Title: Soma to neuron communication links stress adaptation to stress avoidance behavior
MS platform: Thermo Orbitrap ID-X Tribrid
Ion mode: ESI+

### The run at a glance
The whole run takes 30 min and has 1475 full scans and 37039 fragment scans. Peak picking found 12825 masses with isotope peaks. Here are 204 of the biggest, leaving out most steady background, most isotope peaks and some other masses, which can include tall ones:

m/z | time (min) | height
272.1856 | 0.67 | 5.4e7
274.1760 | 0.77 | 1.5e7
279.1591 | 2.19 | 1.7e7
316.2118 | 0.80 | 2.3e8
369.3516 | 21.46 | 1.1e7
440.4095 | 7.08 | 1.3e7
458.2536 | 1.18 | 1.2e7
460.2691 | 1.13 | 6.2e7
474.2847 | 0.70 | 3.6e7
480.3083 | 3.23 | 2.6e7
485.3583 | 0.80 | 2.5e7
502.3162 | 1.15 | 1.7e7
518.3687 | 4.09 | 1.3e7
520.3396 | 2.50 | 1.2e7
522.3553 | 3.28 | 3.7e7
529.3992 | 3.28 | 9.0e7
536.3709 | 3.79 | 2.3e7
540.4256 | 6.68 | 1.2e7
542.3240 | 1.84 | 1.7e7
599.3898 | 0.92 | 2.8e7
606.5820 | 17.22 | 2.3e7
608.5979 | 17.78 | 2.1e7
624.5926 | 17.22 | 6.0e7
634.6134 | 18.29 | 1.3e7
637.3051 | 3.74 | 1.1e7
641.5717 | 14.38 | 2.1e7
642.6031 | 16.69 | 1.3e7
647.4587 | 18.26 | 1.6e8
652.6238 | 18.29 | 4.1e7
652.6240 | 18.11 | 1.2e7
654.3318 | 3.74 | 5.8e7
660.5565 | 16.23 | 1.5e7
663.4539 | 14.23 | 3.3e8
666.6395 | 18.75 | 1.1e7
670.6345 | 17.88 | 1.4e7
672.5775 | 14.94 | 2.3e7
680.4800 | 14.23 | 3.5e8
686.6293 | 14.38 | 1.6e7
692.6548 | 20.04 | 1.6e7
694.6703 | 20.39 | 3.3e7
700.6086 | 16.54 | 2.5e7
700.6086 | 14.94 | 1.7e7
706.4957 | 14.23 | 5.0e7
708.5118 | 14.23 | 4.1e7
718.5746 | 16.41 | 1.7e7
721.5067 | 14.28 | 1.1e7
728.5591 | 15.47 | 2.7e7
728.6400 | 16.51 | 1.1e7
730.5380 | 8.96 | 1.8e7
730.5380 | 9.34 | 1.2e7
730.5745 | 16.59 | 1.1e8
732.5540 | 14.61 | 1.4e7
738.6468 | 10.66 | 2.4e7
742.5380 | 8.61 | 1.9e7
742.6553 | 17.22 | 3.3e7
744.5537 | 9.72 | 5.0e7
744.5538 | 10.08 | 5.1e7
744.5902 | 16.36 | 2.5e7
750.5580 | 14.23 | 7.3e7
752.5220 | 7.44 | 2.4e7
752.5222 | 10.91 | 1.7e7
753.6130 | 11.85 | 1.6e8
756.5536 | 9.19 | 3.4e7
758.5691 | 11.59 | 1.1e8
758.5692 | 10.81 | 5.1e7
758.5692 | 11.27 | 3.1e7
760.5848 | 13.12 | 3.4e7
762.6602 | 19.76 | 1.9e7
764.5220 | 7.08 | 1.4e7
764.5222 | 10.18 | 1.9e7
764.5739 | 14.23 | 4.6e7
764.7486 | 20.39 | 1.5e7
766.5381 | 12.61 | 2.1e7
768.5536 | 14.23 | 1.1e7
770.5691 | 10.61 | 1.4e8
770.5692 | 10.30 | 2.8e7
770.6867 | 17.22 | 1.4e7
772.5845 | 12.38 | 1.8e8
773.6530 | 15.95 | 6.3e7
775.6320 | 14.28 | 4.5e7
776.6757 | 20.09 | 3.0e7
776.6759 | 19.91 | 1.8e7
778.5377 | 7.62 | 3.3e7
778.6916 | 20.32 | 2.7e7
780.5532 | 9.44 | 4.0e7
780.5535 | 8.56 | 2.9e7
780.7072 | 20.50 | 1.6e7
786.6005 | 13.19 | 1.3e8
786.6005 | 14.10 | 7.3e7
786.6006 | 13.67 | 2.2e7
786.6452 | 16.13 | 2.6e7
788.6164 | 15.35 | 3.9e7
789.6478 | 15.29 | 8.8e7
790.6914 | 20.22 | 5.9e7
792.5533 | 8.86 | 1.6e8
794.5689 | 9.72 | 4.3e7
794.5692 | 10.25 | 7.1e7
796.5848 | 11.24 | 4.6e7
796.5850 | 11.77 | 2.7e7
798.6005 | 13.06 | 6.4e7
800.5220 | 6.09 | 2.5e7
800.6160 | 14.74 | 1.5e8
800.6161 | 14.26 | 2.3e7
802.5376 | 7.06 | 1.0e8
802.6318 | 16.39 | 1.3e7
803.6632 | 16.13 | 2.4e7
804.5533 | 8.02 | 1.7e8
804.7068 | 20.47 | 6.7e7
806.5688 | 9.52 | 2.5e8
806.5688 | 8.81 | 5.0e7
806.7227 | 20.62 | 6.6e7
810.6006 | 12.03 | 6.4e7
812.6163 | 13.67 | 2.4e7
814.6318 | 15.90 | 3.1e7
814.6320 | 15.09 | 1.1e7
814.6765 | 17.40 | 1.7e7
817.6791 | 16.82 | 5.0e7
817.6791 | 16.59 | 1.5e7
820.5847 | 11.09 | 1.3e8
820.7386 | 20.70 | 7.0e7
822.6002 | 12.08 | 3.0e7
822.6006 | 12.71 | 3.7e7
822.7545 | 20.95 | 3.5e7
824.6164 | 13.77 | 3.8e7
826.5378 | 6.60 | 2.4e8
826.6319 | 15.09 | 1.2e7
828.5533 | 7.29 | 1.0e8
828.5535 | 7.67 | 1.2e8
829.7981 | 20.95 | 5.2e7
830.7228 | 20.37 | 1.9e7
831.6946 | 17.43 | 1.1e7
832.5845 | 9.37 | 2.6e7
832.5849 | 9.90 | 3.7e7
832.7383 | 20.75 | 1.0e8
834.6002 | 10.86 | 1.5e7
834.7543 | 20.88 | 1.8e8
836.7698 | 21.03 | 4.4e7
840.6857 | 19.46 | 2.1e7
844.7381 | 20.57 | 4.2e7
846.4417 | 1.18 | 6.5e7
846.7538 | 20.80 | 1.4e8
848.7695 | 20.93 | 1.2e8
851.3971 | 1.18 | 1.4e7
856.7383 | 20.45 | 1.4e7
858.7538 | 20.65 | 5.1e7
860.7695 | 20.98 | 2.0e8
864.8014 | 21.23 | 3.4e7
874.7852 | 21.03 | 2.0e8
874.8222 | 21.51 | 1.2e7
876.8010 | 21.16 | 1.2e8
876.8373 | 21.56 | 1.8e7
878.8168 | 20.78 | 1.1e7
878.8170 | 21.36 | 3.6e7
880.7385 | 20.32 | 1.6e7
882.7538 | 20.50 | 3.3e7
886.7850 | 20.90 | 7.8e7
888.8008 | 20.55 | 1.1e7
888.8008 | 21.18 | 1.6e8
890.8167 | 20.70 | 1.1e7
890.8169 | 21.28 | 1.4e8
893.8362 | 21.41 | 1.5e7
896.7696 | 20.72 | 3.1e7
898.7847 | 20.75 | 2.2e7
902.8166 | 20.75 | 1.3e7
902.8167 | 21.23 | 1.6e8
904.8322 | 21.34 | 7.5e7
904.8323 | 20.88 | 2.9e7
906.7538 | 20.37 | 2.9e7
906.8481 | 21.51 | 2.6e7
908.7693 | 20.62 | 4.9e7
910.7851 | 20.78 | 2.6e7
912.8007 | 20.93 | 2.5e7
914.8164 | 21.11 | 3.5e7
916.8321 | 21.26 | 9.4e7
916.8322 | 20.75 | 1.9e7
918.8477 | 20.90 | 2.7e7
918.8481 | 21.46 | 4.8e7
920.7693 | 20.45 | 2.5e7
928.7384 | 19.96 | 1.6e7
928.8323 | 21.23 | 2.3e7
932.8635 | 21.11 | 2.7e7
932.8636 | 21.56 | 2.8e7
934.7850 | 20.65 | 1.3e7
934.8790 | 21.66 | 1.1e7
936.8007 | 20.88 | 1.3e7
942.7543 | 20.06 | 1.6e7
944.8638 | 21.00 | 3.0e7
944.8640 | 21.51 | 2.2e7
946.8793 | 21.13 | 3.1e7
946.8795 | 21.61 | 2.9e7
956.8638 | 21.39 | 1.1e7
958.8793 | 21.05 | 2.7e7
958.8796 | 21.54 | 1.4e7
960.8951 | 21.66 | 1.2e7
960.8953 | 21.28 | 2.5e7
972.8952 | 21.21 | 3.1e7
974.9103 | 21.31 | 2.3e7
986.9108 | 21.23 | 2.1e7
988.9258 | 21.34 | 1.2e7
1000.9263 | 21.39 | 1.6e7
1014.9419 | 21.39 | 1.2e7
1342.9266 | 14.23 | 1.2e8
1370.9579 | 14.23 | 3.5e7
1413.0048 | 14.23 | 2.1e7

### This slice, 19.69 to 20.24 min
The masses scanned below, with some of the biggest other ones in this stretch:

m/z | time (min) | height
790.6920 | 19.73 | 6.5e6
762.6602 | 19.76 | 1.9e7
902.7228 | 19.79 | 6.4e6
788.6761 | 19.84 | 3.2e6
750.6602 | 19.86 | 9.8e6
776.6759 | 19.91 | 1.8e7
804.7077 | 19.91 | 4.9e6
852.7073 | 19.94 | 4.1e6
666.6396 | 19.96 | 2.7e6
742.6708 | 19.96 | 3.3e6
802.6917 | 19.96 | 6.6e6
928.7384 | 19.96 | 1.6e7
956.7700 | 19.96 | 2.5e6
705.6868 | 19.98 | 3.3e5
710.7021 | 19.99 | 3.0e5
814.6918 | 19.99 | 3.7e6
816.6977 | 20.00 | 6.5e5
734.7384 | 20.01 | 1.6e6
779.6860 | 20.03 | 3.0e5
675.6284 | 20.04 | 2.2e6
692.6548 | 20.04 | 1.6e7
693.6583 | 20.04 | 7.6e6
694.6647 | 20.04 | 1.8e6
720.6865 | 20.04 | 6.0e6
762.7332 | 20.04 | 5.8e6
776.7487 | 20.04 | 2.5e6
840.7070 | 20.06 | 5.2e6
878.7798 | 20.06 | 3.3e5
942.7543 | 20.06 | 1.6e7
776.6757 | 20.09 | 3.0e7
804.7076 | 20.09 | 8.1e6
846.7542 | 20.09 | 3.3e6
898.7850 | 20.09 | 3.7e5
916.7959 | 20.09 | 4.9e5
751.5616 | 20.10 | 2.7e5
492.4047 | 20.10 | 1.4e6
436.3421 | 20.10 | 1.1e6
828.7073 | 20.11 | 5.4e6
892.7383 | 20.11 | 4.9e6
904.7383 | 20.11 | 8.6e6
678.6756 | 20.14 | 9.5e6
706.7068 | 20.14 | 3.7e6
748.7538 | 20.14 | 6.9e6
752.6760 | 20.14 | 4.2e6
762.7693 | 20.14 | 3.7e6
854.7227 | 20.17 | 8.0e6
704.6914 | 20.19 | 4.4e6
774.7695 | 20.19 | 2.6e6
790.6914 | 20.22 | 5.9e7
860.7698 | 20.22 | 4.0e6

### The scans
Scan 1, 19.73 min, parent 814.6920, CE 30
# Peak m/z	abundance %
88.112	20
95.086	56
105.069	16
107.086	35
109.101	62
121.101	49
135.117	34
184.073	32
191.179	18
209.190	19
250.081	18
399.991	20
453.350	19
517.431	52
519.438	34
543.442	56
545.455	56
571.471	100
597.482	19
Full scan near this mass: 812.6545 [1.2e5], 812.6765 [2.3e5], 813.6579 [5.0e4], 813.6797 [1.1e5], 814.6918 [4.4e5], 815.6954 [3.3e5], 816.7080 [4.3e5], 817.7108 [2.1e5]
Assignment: Level 4: C51H92NO6+.
Peak assignments:
571.471 C37H63O4+
545.455 C35H61O4+
209.190 C14H25O+
191.179 C14H23+
135.117 C10H15+
121.101 C9H13+
109.101 C8H13+
107.086 C8H11+
105.069 C8H9+
95.086 C7H11+
88.112 C5H14N+

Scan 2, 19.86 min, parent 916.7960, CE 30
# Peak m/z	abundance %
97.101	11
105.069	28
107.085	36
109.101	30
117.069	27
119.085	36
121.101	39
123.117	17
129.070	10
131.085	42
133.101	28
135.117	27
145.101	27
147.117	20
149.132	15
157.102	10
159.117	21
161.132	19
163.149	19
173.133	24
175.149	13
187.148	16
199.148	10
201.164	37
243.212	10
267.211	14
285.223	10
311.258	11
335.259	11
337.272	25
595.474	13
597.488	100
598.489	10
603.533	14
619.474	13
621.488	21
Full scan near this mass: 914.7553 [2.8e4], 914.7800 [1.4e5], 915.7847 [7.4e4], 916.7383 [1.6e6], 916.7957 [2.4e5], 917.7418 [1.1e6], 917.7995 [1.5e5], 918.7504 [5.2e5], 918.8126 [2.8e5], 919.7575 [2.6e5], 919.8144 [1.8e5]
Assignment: Tentative composition C57H106NO7+. The spectrum may be mixed.
Peak assignments:
603.533 C39H71O4+
337.272 C21H37O3+
335.259 C24H33N+•
311.258 C19H35O3+
267.211 C20H27+
201.164 C15H21+
199.148 C15H19+
187.148 C14H19+
175.149 C13H19+
173.133 C13H17+
163.149 C12H19+
161.132 C12H17+
159.117 C12H15+
157.102 C12H13+
149.132 C11H17+
147.117 C11H15+
145.101 C11H13+
135.117 C10H15+
133.101 C10H13+
131.085 C10H11+
129.070 C10H9+
123.117 C9H15+
121.101 C9H13+
119.085 C9H11+
117.069 C9H9+
109.101 C8H13+
107.085 C8H11+
105.069 C8H9+
97.101 C7H13+

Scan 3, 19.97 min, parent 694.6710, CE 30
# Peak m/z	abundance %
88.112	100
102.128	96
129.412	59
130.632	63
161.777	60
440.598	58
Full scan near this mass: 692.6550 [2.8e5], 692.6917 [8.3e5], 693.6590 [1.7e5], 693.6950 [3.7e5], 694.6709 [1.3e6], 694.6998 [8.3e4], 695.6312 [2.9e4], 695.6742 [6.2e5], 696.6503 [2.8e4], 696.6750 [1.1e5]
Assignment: Tentative composition C44H88NO4+. This scan alone may not settle the call.

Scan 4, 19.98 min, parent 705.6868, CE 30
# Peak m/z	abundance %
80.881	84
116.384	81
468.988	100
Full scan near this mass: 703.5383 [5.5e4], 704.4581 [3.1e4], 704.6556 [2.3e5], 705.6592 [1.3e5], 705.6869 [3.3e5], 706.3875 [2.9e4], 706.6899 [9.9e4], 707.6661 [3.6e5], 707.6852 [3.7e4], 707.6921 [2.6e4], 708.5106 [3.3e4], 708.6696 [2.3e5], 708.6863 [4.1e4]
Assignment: Tentative composition C45H89N2O3+. Another ion of the same compound would help confirm this. Some main peaks are unassigned, so the spectrum may be mixed.

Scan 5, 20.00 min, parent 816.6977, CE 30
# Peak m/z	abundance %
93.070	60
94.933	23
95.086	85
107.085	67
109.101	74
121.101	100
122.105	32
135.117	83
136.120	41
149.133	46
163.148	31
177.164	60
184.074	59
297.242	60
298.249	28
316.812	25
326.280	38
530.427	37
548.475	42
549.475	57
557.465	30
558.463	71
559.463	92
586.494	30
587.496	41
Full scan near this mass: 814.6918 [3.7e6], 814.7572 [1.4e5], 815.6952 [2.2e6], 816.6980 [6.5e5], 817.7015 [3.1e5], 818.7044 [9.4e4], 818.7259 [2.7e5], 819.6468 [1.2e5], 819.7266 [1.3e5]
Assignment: Fragments with one fitting formula: 163.148 C12H19+, 149.133 C11H17+, 121.101 C9H13+, 109.101 C8H13+, 107.085 C8H11+, 95.086 C7H11+, 93.070 C7H9+.

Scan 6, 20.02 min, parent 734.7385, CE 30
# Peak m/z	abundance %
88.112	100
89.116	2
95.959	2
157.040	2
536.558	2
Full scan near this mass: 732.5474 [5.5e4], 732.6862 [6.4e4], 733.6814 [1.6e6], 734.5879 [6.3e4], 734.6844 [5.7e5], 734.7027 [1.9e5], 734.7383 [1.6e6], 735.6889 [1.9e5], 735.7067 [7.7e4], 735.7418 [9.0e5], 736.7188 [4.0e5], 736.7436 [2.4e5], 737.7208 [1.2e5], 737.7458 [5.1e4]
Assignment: Fragments with one fitting formula: 88.112 C5H14N+. Ranked ion formulas (unconfirmed): C48H96NO3+, score 0.75.

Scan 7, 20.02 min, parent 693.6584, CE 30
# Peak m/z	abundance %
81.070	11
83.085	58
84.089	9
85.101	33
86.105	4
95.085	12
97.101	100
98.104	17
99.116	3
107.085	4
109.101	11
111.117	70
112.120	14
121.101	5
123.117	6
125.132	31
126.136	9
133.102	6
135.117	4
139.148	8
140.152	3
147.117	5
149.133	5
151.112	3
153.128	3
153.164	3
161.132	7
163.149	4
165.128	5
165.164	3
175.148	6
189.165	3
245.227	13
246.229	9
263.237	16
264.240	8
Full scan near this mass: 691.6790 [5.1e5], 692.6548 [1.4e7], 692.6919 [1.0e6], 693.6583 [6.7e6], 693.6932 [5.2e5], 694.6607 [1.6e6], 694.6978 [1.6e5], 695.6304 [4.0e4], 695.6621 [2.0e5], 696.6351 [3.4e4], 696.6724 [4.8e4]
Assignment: Tentative composition C44H86NO4+. What was isolated is the M+1 isotope of that ion.

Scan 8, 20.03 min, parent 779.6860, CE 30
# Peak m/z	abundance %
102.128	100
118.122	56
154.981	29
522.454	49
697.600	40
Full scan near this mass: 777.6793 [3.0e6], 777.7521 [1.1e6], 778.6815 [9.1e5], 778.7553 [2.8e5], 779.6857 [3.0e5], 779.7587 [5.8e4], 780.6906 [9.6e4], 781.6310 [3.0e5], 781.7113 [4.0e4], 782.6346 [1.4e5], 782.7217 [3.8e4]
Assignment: Tentative composition C47H91N2O6+. Another ion of the same compound would help confirm this.
Peak assignments:
697.600 C45H79NO4+•
118.122 C6H16NO+
102.128 C6H16N+

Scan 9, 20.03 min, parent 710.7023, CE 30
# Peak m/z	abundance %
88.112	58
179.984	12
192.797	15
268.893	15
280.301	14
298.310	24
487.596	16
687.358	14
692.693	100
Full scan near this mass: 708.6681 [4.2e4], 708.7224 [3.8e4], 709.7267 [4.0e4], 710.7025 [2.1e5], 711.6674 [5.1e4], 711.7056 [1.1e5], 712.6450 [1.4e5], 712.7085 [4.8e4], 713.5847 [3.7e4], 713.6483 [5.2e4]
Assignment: The ion is C45H92NO4+.

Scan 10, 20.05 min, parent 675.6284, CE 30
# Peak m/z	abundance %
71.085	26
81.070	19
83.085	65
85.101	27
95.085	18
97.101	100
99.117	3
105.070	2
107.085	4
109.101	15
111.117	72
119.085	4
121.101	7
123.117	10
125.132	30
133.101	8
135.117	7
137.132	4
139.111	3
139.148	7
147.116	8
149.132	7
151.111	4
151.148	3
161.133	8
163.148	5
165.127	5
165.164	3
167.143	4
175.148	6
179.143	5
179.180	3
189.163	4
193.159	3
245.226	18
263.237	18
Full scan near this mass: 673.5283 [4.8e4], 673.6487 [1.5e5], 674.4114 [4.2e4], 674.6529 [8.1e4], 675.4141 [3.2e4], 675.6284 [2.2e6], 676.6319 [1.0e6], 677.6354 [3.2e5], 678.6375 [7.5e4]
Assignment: Tentative composition C44H83O4+.
Peak assignments:
263.237 C18H31O+
245.226 C18H29+
189.163 C14H21+
179.143 C12H19O+
175.148 C13H19+
165.127 C11H17O+
163.148 C12H19+
161.133 C12H17+
151.111 C10H15O+
149.132 C11H17+
147.116 C11H15+
139.148 C10H19+
135.117 C10H15+
133.101 C10H13+
125.132 C9H17+
123.117 C9H15+
121.101 C9H13+
119.085 C9H11+
111.117 C8H15+
109.101 C8H13+
107.085 C8H11+
97.101 C7H13+
95.085 C7H11+
85.101 C6H13+
83.085 C6H11+
81.070 C6H9+
71.085 C5H11+

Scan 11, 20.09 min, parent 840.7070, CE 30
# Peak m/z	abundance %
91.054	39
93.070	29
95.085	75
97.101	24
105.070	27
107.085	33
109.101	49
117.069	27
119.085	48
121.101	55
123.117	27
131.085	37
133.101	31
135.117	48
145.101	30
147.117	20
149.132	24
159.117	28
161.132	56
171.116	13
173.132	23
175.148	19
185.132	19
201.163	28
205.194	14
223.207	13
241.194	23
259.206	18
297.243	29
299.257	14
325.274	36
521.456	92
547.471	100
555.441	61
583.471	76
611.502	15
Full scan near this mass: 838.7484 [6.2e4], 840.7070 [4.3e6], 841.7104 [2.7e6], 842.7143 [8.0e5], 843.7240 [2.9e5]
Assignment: [M+NH4]+ of TG 50:6, C53H90O6 (rule-based lipid annotation).
Peak assignments:
611.502 C40H67O4+
583.471 C38H63O4+
555.441 C36H59O4+
547.471 C35H63O4+
521.456 C33H61O4+
325.274 C20H37O3+
299.257 C18H35O3+
259.206 C18H27O+
241.194 C18H25+
205.194 C15H25+
201.163 C15H21+
185.132 C14H17+
175.148 C13H19+
173.132 C13H17+
171.116 C13H15+
161.132 C12H17+
159.117 C12H15+
149.132 C11H17+
147.117 C11H15+
145.101 C11H13+
135.117 C10H15+
133.101 C10H13+
131.085 C10H11+
123.117 C9H15+
121.101 C9H13+
119.085 C9H11+
117.069 C9H9+
109.101 C8H13+
107.085 C8H11+
105.070 C8H9+
97.101 C7H13+
95.085 C7H11+
93.070 C7H9+
91.054 C7H7+

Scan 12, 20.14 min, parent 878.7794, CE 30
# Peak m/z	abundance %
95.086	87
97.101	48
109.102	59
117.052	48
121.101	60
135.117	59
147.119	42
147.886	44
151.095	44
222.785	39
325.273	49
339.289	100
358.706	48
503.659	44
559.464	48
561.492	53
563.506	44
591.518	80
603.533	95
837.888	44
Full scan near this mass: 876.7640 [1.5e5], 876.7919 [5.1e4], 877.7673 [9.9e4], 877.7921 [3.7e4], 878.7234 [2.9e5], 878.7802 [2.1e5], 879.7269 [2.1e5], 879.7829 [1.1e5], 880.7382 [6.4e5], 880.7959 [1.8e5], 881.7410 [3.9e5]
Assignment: Tentative composition C54H104NO7+. The spectrum may be mixed.
Peak assignments:
603.533 C39H71O4+
591.518 C34H71O7+
339.289 C21H39O3+
325.273 C20H37O3+
151.095 C6H15O4+
135.117 C10H15+
121.101 C9H13+
109.102 C8H13+
97.101 C7H13+
95.086 C7H11+

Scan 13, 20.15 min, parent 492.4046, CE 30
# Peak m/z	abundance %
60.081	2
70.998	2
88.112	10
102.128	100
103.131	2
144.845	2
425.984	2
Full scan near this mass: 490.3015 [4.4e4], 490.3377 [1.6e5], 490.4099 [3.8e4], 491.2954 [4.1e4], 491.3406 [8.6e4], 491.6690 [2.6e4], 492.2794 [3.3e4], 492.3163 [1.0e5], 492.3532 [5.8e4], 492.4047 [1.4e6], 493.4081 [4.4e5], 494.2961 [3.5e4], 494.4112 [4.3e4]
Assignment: Tentative composition C30H54NO4+.
Peak assignments:
102.128 C6H16N+
88.112 C5H14N+

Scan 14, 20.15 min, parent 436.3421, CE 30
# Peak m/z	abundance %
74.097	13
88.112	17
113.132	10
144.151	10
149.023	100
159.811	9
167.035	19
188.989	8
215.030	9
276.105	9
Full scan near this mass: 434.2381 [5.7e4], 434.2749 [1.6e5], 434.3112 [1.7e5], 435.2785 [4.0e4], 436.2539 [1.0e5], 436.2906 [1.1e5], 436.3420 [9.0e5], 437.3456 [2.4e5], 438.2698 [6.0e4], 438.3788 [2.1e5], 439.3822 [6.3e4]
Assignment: Ion C26H46NO4+, likely [M+NH4]+ of C26H42O4; structure open. Likely class: Benzene and substituted derivatives.
Peak assignments:
149.023 C8H5O3+
113.132 C8H17+

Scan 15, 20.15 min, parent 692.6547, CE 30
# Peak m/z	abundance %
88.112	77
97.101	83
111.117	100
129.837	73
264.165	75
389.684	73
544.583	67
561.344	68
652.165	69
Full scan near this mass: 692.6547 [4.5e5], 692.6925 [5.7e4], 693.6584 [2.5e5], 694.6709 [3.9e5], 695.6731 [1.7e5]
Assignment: The ion is C44H86NO4+. This scan alone may not settle the call. Some main peaks are unassigned, so the spectrum may be mixed.

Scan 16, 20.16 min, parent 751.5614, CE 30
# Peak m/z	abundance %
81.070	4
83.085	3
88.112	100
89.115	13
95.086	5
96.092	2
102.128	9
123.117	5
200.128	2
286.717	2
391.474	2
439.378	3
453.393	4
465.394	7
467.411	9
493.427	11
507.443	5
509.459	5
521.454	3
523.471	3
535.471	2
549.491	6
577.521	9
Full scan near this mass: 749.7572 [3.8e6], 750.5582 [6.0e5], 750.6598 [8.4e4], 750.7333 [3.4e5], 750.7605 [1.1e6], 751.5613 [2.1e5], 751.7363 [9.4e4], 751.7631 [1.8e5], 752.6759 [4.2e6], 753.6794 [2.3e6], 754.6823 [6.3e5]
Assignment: Fragments with one fitting formula: 102.128 C6H16N+, 88.112 C5H14N+. The spectrum may be mixed.

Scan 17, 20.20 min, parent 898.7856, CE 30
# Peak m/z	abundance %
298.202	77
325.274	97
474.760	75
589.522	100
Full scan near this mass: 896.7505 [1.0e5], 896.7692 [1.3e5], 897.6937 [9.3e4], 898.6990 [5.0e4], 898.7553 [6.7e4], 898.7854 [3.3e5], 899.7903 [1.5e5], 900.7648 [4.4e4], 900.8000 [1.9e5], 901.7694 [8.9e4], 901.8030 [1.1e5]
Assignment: Tentative composition C57H104NO6+.

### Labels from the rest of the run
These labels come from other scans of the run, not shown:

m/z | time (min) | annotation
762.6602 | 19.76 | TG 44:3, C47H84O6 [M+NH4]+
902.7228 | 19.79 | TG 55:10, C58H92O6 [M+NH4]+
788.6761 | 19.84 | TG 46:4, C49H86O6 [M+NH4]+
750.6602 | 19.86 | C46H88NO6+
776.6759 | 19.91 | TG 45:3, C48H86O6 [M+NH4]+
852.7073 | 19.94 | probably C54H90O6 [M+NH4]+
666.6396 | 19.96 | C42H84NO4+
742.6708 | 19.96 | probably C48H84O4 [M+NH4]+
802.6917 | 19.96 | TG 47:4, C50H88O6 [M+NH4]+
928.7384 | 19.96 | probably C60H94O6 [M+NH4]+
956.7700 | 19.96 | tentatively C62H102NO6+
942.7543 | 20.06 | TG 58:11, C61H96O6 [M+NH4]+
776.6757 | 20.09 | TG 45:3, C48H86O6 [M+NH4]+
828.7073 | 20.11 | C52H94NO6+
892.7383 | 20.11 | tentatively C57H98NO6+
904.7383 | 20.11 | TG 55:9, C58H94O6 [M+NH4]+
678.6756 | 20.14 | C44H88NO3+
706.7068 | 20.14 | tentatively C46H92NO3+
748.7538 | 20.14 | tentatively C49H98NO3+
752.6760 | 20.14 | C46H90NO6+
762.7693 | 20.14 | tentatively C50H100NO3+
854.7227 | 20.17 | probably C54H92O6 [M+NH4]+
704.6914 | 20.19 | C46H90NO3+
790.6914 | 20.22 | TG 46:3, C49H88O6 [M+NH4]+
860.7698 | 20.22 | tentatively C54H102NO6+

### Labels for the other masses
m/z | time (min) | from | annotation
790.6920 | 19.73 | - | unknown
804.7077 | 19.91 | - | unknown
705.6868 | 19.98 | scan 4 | tentatively C45H89N2O3+ (the spectrum may be mixed)
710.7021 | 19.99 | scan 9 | probably C45H92NO4+
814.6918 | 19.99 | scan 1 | C51H92NO6+
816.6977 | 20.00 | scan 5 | unknown
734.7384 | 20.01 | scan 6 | unknown
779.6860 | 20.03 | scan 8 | tentatively C47H91N2O6+
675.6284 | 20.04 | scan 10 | tentatively C44H83O4+
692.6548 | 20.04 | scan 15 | probably C44H86NO4+ (the spectrum may be mixed)
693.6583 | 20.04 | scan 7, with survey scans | probably an isotope peak of 692.6548
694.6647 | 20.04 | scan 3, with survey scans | probably an isotope peak of 692.6548, and not the ion that its scan alone suggests
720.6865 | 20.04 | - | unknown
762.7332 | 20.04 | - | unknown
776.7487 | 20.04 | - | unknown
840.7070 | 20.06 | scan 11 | TG 50:6, C53H90O6 [M+NH4]+
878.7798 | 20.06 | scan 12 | tentatively C54H104NO7+ (the spectrum may be mixed)
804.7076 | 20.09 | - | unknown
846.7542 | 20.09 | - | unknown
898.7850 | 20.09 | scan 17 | tentatively C57H104NO6+
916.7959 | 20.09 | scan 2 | tentatively C57H106NO7+ (the spectrum may be mixed)
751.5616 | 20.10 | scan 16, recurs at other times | unknown (perhaps background, or a peak's tail)
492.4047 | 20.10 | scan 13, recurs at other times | tentatively C30H54NO4+ (perhaps background, or a peak's tail)
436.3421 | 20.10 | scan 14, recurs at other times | probably C26H42O4 [M+NH4]+ (perhaps background, or a peak's tail)
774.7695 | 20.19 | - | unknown